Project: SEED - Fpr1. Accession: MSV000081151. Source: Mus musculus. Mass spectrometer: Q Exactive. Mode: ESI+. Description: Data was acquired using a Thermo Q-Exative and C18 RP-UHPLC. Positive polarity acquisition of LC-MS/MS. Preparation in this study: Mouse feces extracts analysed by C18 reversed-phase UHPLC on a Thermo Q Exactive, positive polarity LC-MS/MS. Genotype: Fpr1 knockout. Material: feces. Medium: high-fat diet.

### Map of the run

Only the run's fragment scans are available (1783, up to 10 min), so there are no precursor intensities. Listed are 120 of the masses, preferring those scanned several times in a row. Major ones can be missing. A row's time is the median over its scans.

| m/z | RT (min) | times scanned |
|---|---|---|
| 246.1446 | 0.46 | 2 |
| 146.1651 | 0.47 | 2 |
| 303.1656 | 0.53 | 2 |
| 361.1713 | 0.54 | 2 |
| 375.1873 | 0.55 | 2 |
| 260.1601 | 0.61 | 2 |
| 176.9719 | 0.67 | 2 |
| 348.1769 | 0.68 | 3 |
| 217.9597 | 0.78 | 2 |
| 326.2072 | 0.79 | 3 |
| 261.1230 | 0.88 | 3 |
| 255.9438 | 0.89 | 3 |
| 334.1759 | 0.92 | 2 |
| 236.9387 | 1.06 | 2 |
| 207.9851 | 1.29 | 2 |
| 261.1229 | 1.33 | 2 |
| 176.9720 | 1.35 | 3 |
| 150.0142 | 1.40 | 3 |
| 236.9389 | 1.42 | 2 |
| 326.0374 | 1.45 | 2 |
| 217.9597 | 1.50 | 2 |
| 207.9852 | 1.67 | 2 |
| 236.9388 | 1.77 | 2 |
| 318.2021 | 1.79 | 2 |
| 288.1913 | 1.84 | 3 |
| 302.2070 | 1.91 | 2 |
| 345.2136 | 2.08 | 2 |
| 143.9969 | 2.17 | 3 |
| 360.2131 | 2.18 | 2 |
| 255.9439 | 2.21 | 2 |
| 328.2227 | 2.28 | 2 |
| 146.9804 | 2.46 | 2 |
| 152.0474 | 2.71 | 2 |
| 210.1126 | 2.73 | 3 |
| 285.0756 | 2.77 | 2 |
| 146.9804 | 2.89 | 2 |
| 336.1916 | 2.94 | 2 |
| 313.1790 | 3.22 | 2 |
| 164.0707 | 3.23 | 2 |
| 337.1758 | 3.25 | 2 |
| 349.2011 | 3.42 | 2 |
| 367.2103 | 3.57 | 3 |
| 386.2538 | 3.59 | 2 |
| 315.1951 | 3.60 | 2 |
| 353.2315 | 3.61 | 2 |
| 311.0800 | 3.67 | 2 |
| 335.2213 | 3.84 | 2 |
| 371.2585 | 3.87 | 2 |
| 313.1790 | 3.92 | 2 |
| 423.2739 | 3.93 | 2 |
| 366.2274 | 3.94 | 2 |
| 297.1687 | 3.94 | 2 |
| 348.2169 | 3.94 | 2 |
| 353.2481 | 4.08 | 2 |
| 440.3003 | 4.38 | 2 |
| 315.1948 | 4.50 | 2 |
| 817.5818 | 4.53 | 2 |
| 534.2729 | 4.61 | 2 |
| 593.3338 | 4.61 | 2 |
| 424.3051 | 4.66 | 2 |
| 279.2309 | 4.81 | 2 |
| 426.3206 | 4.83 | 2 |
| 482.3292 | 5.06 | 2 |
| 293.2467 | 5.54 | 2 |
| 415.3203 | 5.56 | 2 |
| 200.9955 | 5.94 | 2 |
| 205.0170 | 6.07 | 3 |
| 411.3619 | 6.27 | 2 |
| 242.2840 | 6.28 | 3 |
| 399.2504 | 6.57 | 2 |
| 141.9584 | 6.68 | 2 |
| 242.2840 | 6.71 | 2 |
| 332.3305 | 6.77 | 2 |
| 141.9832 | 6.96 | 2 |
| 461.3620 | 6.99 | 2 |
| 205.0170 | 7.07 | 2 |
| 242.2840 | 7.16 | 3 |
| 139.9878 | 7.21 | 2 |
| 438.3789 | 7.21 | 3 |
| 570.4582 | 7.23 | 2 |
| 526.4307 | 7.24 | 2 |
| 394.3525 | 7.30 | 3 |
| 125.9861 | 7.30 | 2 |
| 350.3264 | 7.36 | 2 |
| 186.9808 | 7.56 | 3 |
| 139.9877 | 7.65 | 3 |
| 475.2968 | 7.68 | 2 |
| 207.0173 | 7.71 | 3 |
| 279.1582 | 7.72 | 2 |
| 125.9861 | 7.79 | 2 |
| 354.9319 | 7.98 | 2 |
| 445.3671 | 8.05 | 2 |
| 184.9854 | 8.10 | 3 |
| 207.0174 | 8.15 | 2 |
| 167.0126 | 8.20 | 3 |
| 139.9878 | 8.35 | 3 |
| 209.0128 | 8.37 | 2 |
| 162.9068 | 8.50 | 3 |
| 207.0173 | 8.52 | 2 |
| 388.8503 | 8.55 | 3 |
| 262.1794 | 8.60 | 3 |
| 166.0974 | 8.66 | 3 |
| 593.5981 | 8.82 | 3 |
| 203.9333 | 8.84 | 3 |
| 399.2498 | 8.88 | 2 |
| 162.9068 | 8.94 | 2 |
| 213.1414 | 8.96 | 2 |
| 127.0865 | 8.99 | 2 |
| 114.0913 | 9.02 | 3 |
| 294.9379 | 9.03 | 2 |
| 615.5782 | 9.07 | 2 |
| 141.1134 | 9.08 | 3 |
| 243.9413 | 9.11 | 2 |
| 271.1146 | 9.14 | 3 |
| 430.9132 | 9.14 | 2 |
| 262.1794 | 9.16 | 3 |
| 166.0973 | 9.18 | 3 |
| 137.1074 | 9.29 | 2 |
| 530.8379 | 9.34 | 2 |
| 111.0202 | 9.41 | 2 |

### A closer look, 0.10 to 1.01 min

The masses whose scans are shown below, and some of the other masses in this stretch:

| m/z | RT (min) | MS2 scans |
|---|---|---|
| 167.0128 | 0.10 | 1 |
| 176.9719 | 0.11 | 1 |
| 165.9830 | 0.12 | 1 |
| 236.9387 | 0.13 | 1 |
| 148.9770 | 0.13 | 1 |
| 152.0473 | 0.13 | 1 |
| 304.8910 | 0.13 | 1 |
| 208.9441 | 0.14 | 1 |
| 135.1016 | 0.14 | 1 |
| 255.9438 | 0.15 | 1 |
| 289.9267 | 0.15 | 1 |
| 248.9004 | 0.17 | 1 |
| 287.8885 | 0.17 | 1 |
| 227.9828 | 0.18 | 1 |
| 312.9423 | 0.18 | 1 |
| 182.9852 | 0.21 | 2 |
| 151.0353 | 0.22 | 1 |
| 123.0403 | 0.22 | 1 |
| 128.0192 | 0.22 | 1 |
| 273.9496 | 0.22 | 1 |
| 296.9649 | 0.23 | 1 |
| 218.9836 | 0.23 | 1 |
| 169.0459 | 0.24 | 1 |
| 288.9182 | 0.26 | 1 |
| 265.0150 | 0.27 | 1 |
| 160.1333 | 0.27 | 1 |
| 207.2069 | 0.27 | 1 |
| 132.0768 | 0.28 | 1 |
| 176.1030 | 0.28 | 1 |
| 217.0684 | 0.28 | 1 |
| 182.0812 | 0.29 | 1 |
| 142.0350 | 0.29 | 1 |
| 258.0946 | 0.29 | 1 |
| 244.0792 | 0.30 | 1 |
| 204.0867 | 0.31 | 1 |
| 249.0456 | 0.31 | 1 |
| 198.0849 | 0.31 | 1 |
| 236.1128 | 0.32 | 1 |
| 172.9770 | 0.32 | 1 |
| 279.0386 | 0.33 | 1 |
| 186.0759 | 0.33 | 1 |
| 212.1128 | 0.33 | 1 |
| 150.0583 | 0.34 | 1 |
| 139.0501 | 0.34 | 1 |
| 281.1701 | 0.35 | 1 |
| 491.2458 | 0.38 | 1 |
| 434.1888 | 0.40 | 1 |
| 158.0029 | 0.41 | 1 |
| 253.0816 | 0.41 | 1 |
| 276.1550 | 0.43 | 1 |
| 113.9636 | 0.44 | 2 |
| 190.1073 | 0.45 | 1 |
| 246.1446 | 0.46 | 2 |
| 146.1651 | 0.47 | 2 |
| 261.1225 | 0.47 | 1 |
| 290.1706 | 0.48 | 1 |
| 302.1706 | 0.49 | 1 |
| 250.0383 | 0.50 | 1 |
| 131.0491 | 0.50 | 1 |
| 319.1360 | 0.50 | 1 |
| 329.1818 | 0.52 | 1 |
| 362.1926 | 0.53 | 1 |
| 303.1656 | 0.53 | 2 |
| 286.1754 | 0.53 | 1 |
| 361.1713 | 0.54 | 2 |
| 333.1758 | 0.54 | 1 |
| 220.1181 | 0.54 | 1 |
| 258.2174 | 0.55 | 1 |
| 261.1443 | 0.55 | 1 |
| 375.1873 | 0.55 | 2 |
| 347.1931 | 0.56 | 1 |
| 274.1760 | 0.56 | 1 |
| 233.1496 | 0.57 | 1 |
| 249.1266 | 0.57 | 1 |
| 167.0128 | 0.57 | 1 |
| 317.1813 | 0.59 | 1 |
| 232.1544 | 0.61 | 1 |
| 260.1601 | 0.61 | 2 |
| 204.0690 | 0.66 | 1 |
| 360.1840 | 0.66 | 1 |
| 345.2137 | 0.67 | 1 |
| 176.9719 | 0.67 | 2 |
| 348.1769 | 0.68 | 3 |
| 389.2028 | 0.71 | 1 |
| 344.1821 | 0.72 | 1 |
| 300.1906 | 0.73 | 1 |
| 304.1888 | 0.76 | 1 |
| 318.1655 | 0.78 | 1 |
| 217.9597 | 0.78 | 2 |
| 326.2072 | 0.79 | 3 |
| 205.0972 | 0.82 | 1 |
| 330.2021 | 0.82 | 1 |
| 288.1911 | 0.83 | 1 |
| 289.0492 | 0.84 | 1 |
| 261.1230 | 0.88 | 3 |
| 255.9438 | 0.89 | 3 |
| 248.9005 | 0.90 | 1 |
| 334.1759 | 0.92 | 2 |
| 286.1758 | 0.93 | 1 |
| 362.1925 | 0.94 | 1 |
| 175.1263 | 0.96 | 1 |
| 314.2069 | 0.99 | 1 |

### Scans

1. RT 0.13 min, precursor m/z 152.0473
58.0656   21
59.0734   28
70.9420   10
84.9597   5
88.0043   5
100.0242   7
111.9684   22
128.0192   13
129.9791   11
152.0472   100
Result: Small ions: 58.0656 C3H8N+. Formula: undetermined. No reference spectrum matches.

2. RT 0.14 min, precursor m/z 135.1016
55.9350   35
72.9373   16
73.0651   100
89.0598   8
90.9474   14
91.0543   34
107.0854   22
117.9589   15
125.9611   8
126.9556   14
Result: Tentatively 2-(2-Ethoxyethoxy)ethanol, CCOCCOCCO or a related isomer (C6H14O3, [M+H]+).

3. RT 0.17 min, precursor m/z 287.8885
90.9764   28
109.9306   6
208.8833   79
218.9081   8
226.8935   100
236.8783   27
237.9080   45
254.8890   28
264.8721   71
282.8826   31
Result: Reads as inorganic or metal-containing ion. Confidence 0.80.

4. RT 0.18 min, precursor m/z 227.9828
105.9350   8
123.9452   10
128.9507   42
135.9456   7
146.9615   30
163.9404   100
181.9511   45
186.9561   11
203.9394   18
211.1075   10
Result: Reads as inorganic or metal-containing ion. Confidence 0.80.

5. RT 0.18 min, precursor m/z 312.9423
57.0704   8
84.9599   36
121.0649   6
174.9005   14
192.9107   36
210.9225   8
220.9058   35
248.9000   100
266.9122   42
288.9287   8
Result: Reads as inorganic or metal-containing ion. Confidence 0.80.

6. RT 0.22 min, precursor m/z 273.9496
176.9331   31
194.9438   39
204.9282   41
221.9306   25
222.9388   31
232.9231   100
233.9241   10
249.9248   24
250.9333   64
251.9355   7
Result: Reads as inorganic or metal-containing ion. Confidence 0.80.

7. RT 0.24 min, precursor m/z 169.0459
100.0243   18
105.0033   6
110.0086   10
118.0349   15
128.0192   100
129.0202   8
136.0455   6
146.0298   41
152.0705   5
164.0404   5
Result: Probably not a sample metabolite as such: magnesium adduct ion, MgC5H9N2O3+. Confidence 0.93.

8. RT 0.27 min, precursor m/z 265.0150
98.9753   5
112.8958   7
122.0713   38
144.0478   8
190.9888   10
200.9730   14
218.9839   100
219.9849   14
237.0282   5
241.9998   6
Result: Reads as inorganic or metal-containing ion. A better scan would help confirm this. Confidence 0.78.

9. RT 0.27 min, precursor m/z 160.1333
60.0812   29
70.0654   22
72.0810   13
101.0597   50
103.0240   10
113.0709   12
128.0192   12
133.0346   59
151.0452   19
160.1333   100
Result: Ion formula C8H18NO2+; adduct and structure open. A better scan would help confirm this. Confidence 0.97.
Annotated peaks:
  60.0812 C3H10N+
  70.0654 C4H8N+ (C4H10O2 lost)
  72.0810 C4H10N+ (C4H8O2 lost)
  101.0597 C5H9O2+ (C3H9N lost)
  160.1333 C8H18NO2+ (precursor)

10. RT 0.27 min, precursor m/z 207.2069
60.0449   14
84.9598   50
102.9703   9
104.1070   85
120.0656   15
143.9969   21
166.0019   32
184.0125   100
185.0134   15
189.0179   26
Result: The ion at 104.1070 would be the monomer if this is a proton-bound dimer. Small ions: 104.1070 C5H14NO+. Formula: undetermined. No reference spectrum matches.

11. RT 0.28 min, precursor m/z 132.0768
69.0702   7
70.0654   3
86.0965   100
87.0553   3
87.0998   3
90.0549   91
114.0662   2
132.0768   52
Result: [M+H]+ of C4H9N3O2, probably Creatine, CN(CC(=O)O)C(=N)N.

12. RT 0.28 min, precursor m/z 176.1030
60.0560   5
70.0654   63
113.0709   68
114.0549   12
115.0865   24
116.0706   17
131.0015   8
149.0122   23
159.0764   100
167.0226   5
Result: Citrulline, C6H13N3O3, [M+H]+, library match (level 2). SMILES C(CNC(N)=O)CC(N)C(=O)O. (Carboxylic acids and derivatives).
Annotated peaks:
  70.0654 C4H8N+
  113.0709 C5H9N2O+ (CH5NO2 lost)
  114.0549 C5H8NO2+ (CH6N2O lost)
  115.0865 C5H11N2O+ (CH3NO2 lost)
  116.0706 C5H10NO2+ (piece *CCCC(N)C(=O)O)
  159.0764 C6H11N2O3+ (NH3 lost)

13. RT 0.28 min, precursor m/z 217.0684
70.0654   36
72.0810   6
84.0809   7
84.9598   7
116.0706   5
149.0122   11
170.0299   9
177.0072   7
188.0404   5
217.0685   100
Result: Small ions: 70.0654 C4H8N+. Formula: undetermined. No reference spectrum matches.

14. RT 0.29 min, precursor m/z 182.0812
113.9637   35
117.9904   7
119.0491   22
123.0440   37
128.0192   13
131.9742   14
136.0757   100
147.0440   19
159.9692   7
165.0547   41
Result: [M+H]+ of C9H11NO3, probably Tyrosine, NC(Cc1ccc(O)cc1)C(=O)O. Confidence 0.75.
Structure candidates for C9H11NO3 [M+H]+, most likely first:
  Tyrosine, NC(Cc1ccc(O)cc1)C(=O)O, p=75%
  none of these, p=25%
Annotated peaks:
  119.0491 C8H7O+ (CH5NO2 lost)
  123.0440 C7H7O2+ (C2H5NO lost)
  136.0757 C8H10NO+ tyrosine immonium
  147.0440 C9H7O2+ (H2O + NH3 lost)
  165.0547 C9H9O3+ (NH3 lost)

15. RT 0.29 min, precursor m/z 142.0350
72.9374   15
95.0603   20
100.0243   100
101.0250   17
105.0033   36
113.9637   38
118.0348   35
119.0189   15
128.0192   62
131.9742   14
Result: Probably not a sample metabolite as such: magnesium adduct ion, MgC4H8NO3+. Confidence 0.70.

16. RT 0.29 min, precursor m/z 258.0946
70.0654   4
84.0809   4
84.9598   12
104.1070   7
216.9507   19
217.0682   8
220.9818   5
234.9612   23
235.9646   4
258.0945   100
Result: Small ions: 104.1070 C5H14NO+, 84.0809 C5H10N+, 70.0654 C4H8N+. Formula: undetermined. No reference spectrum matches.

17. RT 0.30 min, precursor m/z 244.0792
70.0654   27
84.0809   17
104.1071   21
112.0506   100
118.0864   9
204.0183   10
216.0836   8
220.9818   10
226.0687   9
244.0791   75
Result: Likely formula C8H15NO6 ([M+Na]+, ion C8H15NNaO6+).

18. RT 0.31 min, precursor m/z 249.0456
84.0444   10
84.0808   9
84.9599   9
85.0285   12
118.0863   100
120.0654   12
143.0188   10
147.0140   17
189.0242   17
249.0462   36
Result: Mass differences fit C2H4O2 to 189.0242. Candidate ion formulas, none certain: C9H14ClN2O2S+ 0.11. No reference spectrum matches.

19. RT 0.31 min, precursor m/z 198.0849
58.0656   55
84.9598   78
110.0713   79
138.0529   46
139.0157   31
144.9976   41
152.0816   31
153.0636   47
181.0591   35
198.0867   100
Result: Comes out with scan 12, and the two masses fit one molecule, C6H13N3O3, as [M+H]+ there and [M+Na]+ here. Going by this scan only: Mass differences fit NH3 to 181.0591, CH3NO to 153.0636. Small ions: 58.0656 C3H8N+. Formula: undetermined. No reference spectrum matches.

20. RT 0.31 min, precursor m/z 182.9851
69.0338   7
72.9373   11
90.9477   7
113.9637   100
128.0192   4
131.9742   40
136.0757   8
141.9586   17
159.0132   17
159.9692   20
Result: Reads as inorganic or metal-containing ion. Confidence 0.80.

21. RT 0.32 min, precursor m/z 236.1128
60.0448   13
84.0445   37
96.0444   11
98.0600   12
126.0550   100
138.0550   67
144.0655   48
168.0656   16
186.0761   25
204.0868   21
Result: [M+H]+ of C9H17NO6; probably Methyl 2-acetamido-2-deoxy-glucopyranoside, COC1OC(CO)C(O)C(O)C1NC(C)=O or a near isomer. Confidence 0.84. Class: Organooxygen compounds.
Structure candidates for C9H17NO6 [M+H]+, most likely first:
  Methyl 2-acetamido-2-deoxy-glucopyranoside, COC1OC(CO)C(O)C(O)C1NC(C)=O, p=30%
  COC1OC(CO)C(O)C(NC(C)=O)C1O, p=4%
  COC1OC(C(O)CO)C(O)C1NC(C)=O, p=3%
  none of these, p=63%
Annotated peaks:
  60.0448 C2H6NO+
  84.0445 C4H6NO+
  96.0444 C5H6NO+
  98.0600 C5H8NO+
  126.0550 C6H8NO2+
  138.0550 C7H8NO2+
  144.0655 C6H10NO3+ (C3H8O3 lost)
  168.0656 C8H10NO3+
  186.0761 C8H12NO4+
  204.0868 C8H14NO5+ (CH4O lost)

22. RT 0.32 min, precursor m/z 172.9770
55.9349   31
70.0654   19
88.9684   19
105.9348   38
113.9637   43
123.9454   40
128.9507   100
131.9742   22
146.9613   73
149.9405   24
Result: Reads as inorganic or metal-containing ion. Confidence 0.80.

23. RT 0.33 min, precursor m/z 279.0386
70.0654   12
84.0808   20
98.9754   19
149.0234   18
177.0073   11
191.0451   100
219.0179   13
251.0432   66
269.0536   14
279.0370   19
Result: Reads as metal adduct ion. Confidence 0.67.

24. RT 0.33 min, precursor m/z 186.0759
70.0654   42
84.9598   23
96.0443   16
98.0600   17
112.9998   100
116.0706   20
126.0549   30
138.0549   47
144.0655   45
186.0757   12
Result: Ion formula C8H12NO4+; adduct and structure open. Possibly formed in the source. Confidence 1.00.
Annotated peaks:
  70.0654 C4H8N+
  96.0443 C5H6NO+ (C3H6O3 lost)
  98.0600 C5H8NO+ (C3H4O3 lost)
  116.0706 C5H10NO2+ (C3H2O2 lost)
  126.0549 C6H8NO2+ (C2H4O2 lost)
  138.0549 C7H8NO2+ (CH4O2 lost)
  144.0655 C6H10NO3+ (C2H2O lost)
  186.0757 C8H12NO4+ (precursor)

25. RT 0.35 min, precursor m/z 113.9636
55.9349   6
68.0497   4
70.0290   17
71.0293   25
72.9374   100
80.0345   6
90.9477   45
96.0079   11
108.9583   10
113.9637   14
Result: Probably not a sample metabolite as such: iron adduct ion, FeC2H4NO+. Confidence 0.97.

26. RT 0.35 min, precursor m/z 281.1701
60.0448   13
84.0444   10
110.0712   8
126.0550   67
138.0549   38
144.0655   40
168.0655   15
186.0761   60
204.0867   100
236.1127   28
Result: Ion formula probably C11H25N2O6+. Confidence 0.59.
Structure candidates for C11H21NO6 [M+NH4]+, most likely first:
  CC(=O)NC1C(OC(C)C)OC(CO)C(O)C1O, p=23%
  CCCOC1OC(CO)C(O)C(O)C1NC(C)=O, p=9%
  none of these, p=68%
Annotated peaks:
  60.0448 C2H6NO+
  84.0444 C4H6NO+
  126.0550 C6H8NO2+
  138.0549 C7H8NO2+
  144.0655 C6H10NO3+
  168.0655 C8H10NO3+
  186.0761 C8H12NO4+
  204.0867 C8H14NO5+
  236.1127 C9H18NO6+ (C2H7N lost)

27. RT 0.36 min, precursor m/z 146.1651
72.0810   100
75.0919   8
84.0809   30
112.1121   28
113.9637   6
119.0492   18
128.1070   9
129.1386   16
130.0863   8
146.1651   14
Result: [M+H]+ of C7H19N3, probably spermidine, NCCCCNCCCN. Confidence 0.89. Class: Organonitrogen compounds.
Structure candidates for C7H19N3 [M+H]+, most likely first:
  spermidine, NCCCCNCCCN, p=89%
  none of these, p=11%
Annotated peaks:
  72.0810 C4H10N+ (piece *CCCCN)
  75.0919 C3H11N2+ (C4H9N lost)
  129.1386 C7H17N2+ (NH3 lost)
  146.1651 C7H20N3+ (precursor)

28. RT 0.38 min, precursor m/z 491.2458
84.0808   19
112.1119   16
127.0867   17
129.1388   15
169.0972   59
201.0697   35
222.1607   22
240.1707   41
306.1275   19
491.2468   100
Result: Small ions: 129.1388 C7H17N2+, 127.0867 C6H11N2O+, 112.1119 C7H14N+, 84.0808 C5H10N+. Formula: undetermined. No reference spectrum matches.

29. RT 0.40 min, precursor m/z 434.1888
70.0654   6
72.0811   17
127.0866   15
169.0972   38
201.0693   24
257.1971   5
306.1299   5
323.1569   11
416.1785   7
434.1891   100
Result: Likely formula C17H31N5O4S2 ([M+H]+, ion C17H32N5O4S2+). Confidence 0.87. Class: Carboxylic acids and derivatives.
Annotated peaks:
  70.0654 C4H8N+
  72.0811 C4H10N+
  127.0866 C6H11N2O+
  169.0972 C8H13N2O2+
  257.1971 C12H25N4O2+
  306.1299 C12H24N3O2S2+
  323.1569 C12H27N4O2S2+
  416.1785 C17H30N5O3S2+ (H2O lost)
  434.1891 C17H32N5O4S2+ (precursor)

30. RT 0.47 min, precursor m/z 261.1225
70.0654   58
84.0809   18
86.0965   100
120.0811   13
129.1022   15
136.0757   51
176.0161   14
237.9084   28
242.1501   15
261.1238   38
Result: [M+H]+ of C14H16N2O3; probably cyclo(tyrosyl-prolyl), O=C1NC(Cc2ccc(O)cc2)C(=O)N2CCCC12 or a near isomer. A better scan would help confirm this. Confidence 0.77.
Annotated peaks:
  70.0654 C4H8N+
  84.0809 C5H10N+
  86.0965 C5H12N+
  120.0811 C8H10N+
  129.1022 C6H13N2O+
  136.0757 C8H10NO+
  261.1238 C14H17N2O3+ (precursor)

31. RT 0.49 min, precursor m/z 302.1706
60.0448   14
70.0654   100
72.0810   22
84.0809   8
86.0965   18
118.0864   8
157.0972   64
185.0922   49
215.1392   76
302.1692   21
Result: [M+H]+ of C13H23N3O5; probably Ser-Pro-Val, CC(C)C(NC(=O)C1CCCN1C(=O)C(N)CO)C(=O)O or a near isomer. Confidence 0.72. Class: Carboxylic acids and derivatives.
Annotated peaks:
  60.0448 C2H6NO+
  70.0654 C4H8N+
  72.0810 C4H10N+
  84.0809 C5H10N+
  86.0965 C5H12N+
  118.0864 C5H12NO2+
  157.0972 C7H13N2O2+
  185.0922 C8H13N2O3+
  215.1392 C10H19N2O3+ (C3H5NO2 lost)
  302.1692 C13H24N3O5+ (precursor)

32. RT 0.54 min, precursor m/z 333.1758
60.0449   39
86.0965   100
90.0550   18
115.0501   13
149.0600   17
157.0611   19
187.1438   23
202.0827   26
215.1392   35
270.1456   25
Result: Tentatively Leu-Asn-Ser, CC(C)CC(N)C(=O)NC(CC(N)=O)C(=O)NC(CO)C(=O)O or a related isomer (C13H24N4O6, [M+H]+). Confidence 0.51.
Annotated peaks:
  60.0449 C2H6NO+
  86.0965 C5H12N+
  90.0550 C3H8NO2+
  115.0501 C4H7N2O2+
  149.0600 C9H9O2+
  157.0611 C6H9N2O3+
  187.1438 C9H19N2O2+
  202.0827 C7H12N3O4+
  215.1392 C10H19N2O3+
  270.1456 C12H20N3O4+ (CH5NO2 lost)

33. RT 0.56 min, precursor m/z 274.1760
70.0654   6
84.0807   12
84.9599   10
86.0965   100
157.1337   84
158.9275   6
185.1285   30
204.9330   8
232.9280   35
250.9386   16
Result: Likely formula C12H23N3O4 ([M+H]+, ion C12H24N3O4+). Confidence 0.99. Class: Polypeptides.
Structure candidates for C12H23N3O4 [M+H]+, most likely first:
  Leu-Ala-Ala, CC(C)CC(N)C(=O)NC(C)C(=O)NC(C)C(=O)O, p=27%
  Ile-Ala-Ala, CCC(C)C(N)C(=O)NC(C)C(=O)NC(C)C(=O)O, p=11%
  Ala-Ile-Ala, CCC(C)C(NC(=O)C(C)N)C(=O)NC(C)C(=O)O, p=6%
  Ala-Leu-Ala, CC(C)CC(NC(=O)C(C)N)C(=O)NC(C)C(=O)O, p=4%
  none of these, p=52%
Annotated peaks:
  70.0654 C4H8N+
  84.0807 C5H10N+
  86.0965 C5H12N+
  157.1337 C8H17N2O+
  185.1285 C9H17N2O2+ (C3H7NO2 lost)

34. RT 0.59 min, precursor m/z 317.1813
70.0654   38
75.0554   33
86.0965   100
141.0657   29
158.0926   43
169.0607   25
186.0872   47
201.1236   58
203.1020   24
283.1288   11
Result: Likely formula C13H24N4O5 ([M+H]+, ion C13H25N4O5+). Confidence 0.88.
Annotated peaks:
  70.0654 C4H8N+
  75.0554 C2H7N2O+
  86.0965 C5H12N+
  141.0657 C6H9N2O2+
  158.0926 C6H12N3O2+
  169.0607 C7H9N2O3+
  186.0872 C7H12N3O3+
  201.1236 C9H17N2O3+
  203.1020 C8H15N2O4+

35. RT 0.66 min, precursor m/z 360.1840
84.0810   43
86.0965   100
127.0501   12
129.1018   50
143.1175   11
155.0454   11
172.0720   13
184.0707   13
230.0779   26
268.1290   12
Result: Small ions: 155.0454 C6H7N2O3+, 127.0501 C5H7N2O2+, 86.0965 C5H12N+, 84.0810 C5H10N+. Formula: undetermined. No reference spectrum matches.

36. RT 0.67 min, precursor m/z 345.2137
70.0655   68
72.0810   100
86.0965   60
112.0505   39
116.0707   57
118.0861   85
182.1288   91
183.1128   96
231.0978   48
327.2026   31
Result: Tentatively Gln-Val-Val, CC(C)C(NC(=O)C(NC(=O)C(N)CCC(N)=O)C(C)C)C(=O)O or a related isomer (C15H28N4O5, [M+H]+). Confidence 0.51.
Structure candidates for C15H28N4O5 [M+H]+, most likely first:
  Gln-Val-Val, CC(C)C(NC(=O)C(NC(=O)C(N)CCC(N)=O)C(C)C)C(=O)O, p=39%
  none of these, p=61%
Annotated peaks:
  70.0655 C4H8N+
  72.0810 C4H10N+
  86.0965 C5H12N+
  112.0505 C4H6N3O+
  116.0707 C5H10NO2+
  118.0861 C5H12NO2+
  182.1288 C9H16N3O+
  183.1128 C9H15N2O2+
  231.0978 C9H15N2O5+
  327.2026 C15H27N4O4+ (H2O lost)

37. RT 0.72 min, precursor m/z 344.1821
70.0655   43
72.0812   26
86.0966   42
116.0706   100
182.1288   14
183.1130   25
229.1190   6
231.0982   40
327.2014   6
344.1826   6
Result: Likely formula C15H25N3O6 ([M+H]+, ion C15H26N3O6+). Confidence 0.96. Class: Polypeptides.
Structure candidates for C15H25N3O6 [M+H]+, most likely first:
  Ile-Asp-Pro, CCC(C)C(N)C(=O)NC(CC(=O)O)C(=O)N1CCCC1C(=O)O, p=49%
  Leu-Asp-Pro, CC(C)CC(N)C(=O)NC(CC(=O)O)C(=O)N1CCCC1C(=O)O, p=11%
  none of these, p=40%
Annotated peaks:
  70.0655 C4H8N+
  72.0812 C4H10N+
  86.0966 C5H12N+
  116.0706 C5H10NO2+
  182.1288 C9H16N3O+
  183.1130 C9H15N2O2+
  229.1190 C10H17N2O4+
  231.0982 C9H15N2O5+
  344.1826 C15H26N3O6+ (precursor)

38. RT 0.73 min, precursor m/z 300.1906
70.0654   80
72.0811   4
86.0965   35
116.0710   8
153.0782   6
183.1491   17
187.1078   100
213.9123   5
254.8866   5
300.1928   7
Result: Likely formula C14H25N3O4 ([M+H]+, ion C14H26N3O4+). Confidence 0.99.
Structure candidates for C14H25N3O4 [M+H]+, most likely first:
  Ile-Pro-Ala, CCC(C)C(N)C(=O)N1CCCC1C(=O)NC(C)C(=O)O, p=16%
  Leu-Pro-Ala, CC(C)CC(N)C(=O)N1CCCC1C(=O)NC(C)C(=O)O, p=11%
  none of these, p=73%
Annotated peaks:
  70.0654 C4H8N+
  72.0811 C4H10N+
  86.0965 C5H12N+
  116.0710 C5H10NO2+
  183.1491 C10H19N2O+
  187.1078 C8H15N2O3+
  300.1928 C14H26N3O4+ (precursor)

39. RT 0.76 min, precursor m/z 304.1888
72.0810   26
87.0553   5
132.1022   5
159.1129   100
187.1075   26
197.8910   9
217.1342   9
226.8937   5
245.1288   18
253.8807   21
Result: Small ions: 159.1129 C7H15N2O2+, 132.1022 C6H14NO2+, 87.0553 C3H7N2O+, 72.0810 C4H10N+. Formula: undetermined. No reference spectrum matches.

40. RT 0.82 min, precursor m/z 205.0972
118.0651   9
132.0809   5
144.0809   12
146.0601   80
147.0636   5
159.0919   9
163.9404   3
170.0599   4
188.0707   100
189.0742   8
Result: Neutral formula C11H12N2O2 ([M+H]+); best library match Tryptophan, SMILES c1cccc2c(CC(N)C(=O)O)c[nH]c12. Ambiguous: O=C(O)CNCc1c[nH]c2ccccc12 fits too.
Annotated peaks:
  118.0651 C8H8N+ (C3H5NO2 lost)
  132.0809 C9H10N+ (C2H3NO2 lost)
  144.0809 C10H10N+ (CH3NO2 lost)
  146.0601 C9H8NO+ (C2H5NO lost)
  159.0919 C10H11N2+ (CH2O2 lost)
  170.0599 C11H8NO+ (H2O + NH3 lost)
  188.0707 C11H10NO2+ (NH3 lost)

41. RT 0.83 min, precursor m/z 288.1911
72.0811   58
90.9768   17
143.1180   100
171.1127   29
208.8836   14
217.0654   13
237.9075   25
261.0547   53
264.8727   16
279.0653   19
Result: Tentatively Ala-Val-Val, CC(N)C(=O)NC(C(=O)NC(C(=O)O)C(C)C)C(C)C or a related isomer (C13H25N3O4, [M+H]+). Confidence 0.52.
Annotated peaks:
  72.0811 C4H10N+
  143.1180 C7H15N2O+
  171.1127 C8H15N2O2+

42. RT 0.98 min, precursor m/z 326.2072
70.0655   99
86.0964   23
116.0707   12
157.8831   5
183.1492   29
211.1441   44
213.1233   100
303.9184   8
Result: Tentatively Ile-Pro-Pro, CCC(C)C(N)C(=O)N1CCCC1C(=O)N1CCCC1C(=O)O or a related isomer (C16H27N3O4, [M+H]+). Confidence 0.56. Class: Polypeptides.
Annotated peaks:
  70.0655 C4H8N+
  86.0964 C5H12N+
  116.0707 C5H10NO2+
  183.1492 C10H19N2O+
  211.1441 C11H19N2O2+
  213.1233 C10H17N2O3+

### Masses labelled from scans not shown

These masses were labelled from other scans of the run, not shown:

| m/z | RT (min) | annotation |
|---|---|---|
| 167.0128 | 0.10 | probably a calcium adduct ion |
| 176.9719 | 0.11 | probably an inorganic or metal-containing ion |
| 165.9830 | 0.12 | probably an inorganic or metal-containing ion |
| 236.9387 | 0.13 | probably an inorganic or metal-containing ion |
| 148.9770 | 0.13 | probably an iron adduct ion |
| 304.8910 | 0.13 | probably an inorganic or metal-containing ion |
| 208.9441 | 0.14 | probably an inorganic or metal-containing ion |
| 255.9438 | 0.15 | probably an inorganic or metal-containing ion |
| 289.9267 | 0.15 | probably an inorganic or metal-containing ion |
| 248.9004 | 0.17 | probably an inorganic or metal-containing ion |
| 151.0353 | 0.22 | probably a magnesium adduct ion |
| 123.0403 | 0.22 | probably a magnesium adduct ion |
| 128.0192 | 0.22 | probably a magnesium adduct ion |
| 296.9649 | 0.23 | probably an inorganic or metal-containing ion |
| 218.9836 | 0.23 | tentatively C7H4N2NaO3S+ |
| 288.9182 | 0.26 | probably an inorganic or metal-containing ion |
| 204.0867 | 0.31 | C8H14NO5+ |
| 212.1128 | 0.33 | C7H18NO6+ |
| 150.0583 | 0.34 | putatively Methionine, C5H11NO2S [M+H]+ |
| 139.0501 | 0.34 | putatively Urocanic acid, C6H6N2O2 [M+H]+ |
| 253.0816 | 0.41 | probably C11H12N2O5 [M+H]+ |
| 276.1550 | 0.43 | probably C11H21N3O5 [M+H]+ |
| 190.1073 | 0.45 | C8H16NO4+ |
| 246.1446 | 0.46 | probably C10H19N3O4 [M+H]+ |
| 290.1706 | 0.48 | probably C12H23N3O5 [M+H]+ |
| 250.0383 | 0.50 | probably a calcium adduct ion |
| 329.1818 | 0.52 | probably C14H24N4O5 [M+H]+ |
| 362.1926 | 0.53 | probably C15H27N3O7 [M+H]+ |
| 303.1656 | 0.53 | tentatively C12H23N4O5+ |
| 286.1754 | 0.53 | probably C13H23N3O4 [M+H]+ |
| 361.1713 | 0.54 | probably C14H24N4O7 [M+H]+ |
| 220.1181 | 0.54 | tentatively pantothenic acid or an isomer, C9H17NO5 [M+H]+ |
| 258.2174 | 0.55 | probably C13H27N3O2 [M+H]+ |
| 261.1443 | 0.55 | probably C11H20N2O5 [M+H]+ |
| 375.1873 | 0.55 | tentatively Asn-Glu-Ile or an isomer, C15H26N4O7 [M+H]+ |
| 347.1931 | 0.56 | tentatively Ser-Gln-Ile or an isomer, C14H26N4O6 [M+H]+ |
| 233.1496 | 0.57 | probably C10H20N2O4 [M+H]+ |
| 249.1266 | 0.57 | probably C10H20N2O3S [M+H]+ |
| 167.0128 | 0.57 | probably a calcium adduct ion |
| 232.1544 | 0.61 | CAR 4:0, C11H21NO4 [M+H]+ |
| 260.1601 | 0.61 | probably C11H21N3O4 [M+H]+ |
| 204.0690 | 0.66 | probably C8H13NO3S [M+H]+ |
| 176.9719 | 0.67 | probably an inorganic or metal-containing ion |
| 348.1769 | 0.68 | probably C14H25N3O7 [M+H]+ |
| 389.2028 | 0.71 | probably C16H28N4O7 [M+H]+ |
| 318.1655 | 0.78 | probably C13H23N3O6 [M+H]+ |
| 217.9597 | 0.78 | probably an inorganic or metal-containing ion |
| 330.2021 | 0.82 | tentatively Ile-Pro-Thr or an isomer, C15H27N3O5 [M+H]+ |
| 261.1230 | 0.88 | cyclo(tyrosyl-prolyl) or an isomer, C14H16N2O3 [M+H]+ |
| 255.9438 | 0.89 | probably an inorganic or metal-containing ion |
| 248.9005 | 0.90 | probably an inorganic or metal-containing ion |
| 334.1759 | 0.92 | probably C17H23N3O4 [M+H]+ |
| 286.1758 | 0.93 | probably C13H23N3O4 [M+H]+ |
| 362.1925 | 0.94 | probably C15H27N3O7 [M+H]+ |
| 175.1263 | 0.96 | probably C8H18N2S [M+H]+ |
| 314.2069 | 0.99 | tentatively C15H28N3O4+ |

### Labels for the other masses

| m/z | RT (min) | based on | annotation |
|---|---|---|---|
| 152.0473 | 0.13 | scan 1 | not assigned |
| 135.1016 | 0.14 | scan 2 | tentatively 2-(2-Ethoxyethoxy)ethanol or an isomer, C6H14O3 [M+H]+, usually a lab contaminant |
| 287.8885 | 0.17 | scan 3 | probably an inorganic or metal-containing ion |
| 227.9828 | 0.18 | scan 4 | probably an inorganic or metal-containing ion |
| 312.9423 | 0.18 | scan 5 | probably an inorganic or metal-containing ion |
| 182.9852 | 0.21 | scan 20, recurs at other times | probably an inorganic or metal-containing ion (perhaps background, or a peak's tail) |
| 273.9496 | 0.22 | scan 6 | probably an inorganic or metal-containing ion |
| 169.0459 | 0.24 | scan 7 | probably a magnesium adduct ion |
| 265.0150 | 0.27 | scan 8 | probably an inorganic or metal-containing ion |
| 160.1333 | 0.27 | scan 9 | probably C8H18NO2+ |
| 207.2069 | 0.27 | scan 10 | not assigned |
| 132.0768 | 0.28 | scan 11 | likely Creatine, C4H9N3O2 [M+H]+ |
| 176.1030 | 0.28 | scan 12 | putatively Citrulline, C6H13N3O3 [M+H]+ |
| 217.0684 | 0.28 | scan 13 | not assigned |
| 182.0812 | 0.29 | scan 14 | likely Tyrosine, C9H11NO3 [M+H]+ |
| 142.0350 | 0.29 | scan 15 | probably a magnesium adduct ion |
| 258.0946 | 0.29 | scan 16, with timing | probably [M+Na]+ of the molecule that gives 236.1128 (likely Methyl 2-acetamido-2-deoxy-glucopyranoside or an isomer) |
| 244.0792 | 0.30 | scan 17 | probably C8H15NO6 [M+Na]+ |
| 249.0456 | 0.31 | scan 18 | not assigned |
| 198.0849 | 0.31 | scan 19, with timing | probably [M+Na]+ of the molecule that gives 176.1030 (putatively Citrulline) |
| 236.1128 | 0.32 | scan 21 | likely Methyl 2-acetamido-2-deoxy-glucopyranoside or an isomer, C9H17NO6 [M+H]+ |
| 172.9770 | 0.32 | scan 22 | probably an inorganic or metal-containing ion |
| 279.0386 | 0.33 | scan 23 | probably a metal adduct ion |
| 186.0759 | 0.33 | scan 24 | C8H12NO4+ |
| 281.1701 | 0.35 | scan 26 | tentatively C11H25N2O6+ |
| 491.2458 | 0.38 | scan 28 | not assigned |
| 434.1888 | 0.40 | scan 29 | probably C17H31N5O4S2 [M+H]+ |
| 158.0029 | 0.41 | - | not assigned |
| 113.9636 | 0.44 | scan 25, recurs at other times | probably an iron adduct ion (perhaps background, or a peak's tail) |
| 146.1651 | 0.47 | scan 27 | likely spermidine, C7H19N3 [M+H]+ |
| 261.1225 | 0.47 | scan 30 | likely cyclo(tyrosyl-prolyl) or an isomer, C14H16N2O3 [M+H]+ |
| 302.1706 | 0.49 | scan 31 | likely Ser-Pro-Val or an isomer, C13H23N3O5 [M+H]+ |
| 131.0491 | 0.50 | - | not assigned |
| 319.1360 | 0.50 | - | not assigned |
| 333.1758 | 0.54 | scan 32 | tentatively Leu-Asn-Ser or an isomer, C13H24N4O6 [M+H]+ |
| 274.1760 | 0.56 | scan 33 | probably C12H23N3O4 [M+H]+ |
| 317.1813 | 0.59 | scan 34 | probably C13H24N4O5 [M+H]+ |
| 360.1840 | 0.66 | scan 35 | not assigned |
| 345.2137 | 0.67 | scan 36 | tentatively Gln-Val-Val or an isomer, C15H28N4O5 [M+H]+ |
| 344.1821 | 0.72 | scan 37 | probably C15H25N3O6 [M+H]+ |
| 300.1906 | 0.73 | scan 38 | probably C14H25N3O4 [M+H]+ |
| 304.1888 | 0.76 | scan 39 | not assigned |
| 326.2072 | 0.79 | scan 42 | tentatively Ile-Pro-Pro or an isomer, C16H27N3O4 [M+H]+ |
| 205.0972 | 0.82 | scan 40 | putatively Tryptophan or an isomer, C11H12N2O2 [M+H]+ |
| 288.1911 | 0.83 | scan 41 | tentatively Ala-Val-Val or an isomer, C13H25N3O4 [M+H]+ |
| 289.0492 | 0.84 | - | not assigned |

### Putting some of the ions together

- At 0.28 min, 2 masses probably come from one molecule, putatively Citrulline (C6H13N3O3): 176.1030 [M+H]+ and 198.0849 [M+Na]+.
- At 0.32 min, 2 masses probably come from one molecule, likely Methyl 2-acetamido-2-deoxy-glucopyranoside or an isomer (C9H17NO6): 236.1128 [M+H]+ and 258.0946 [M+Na]+.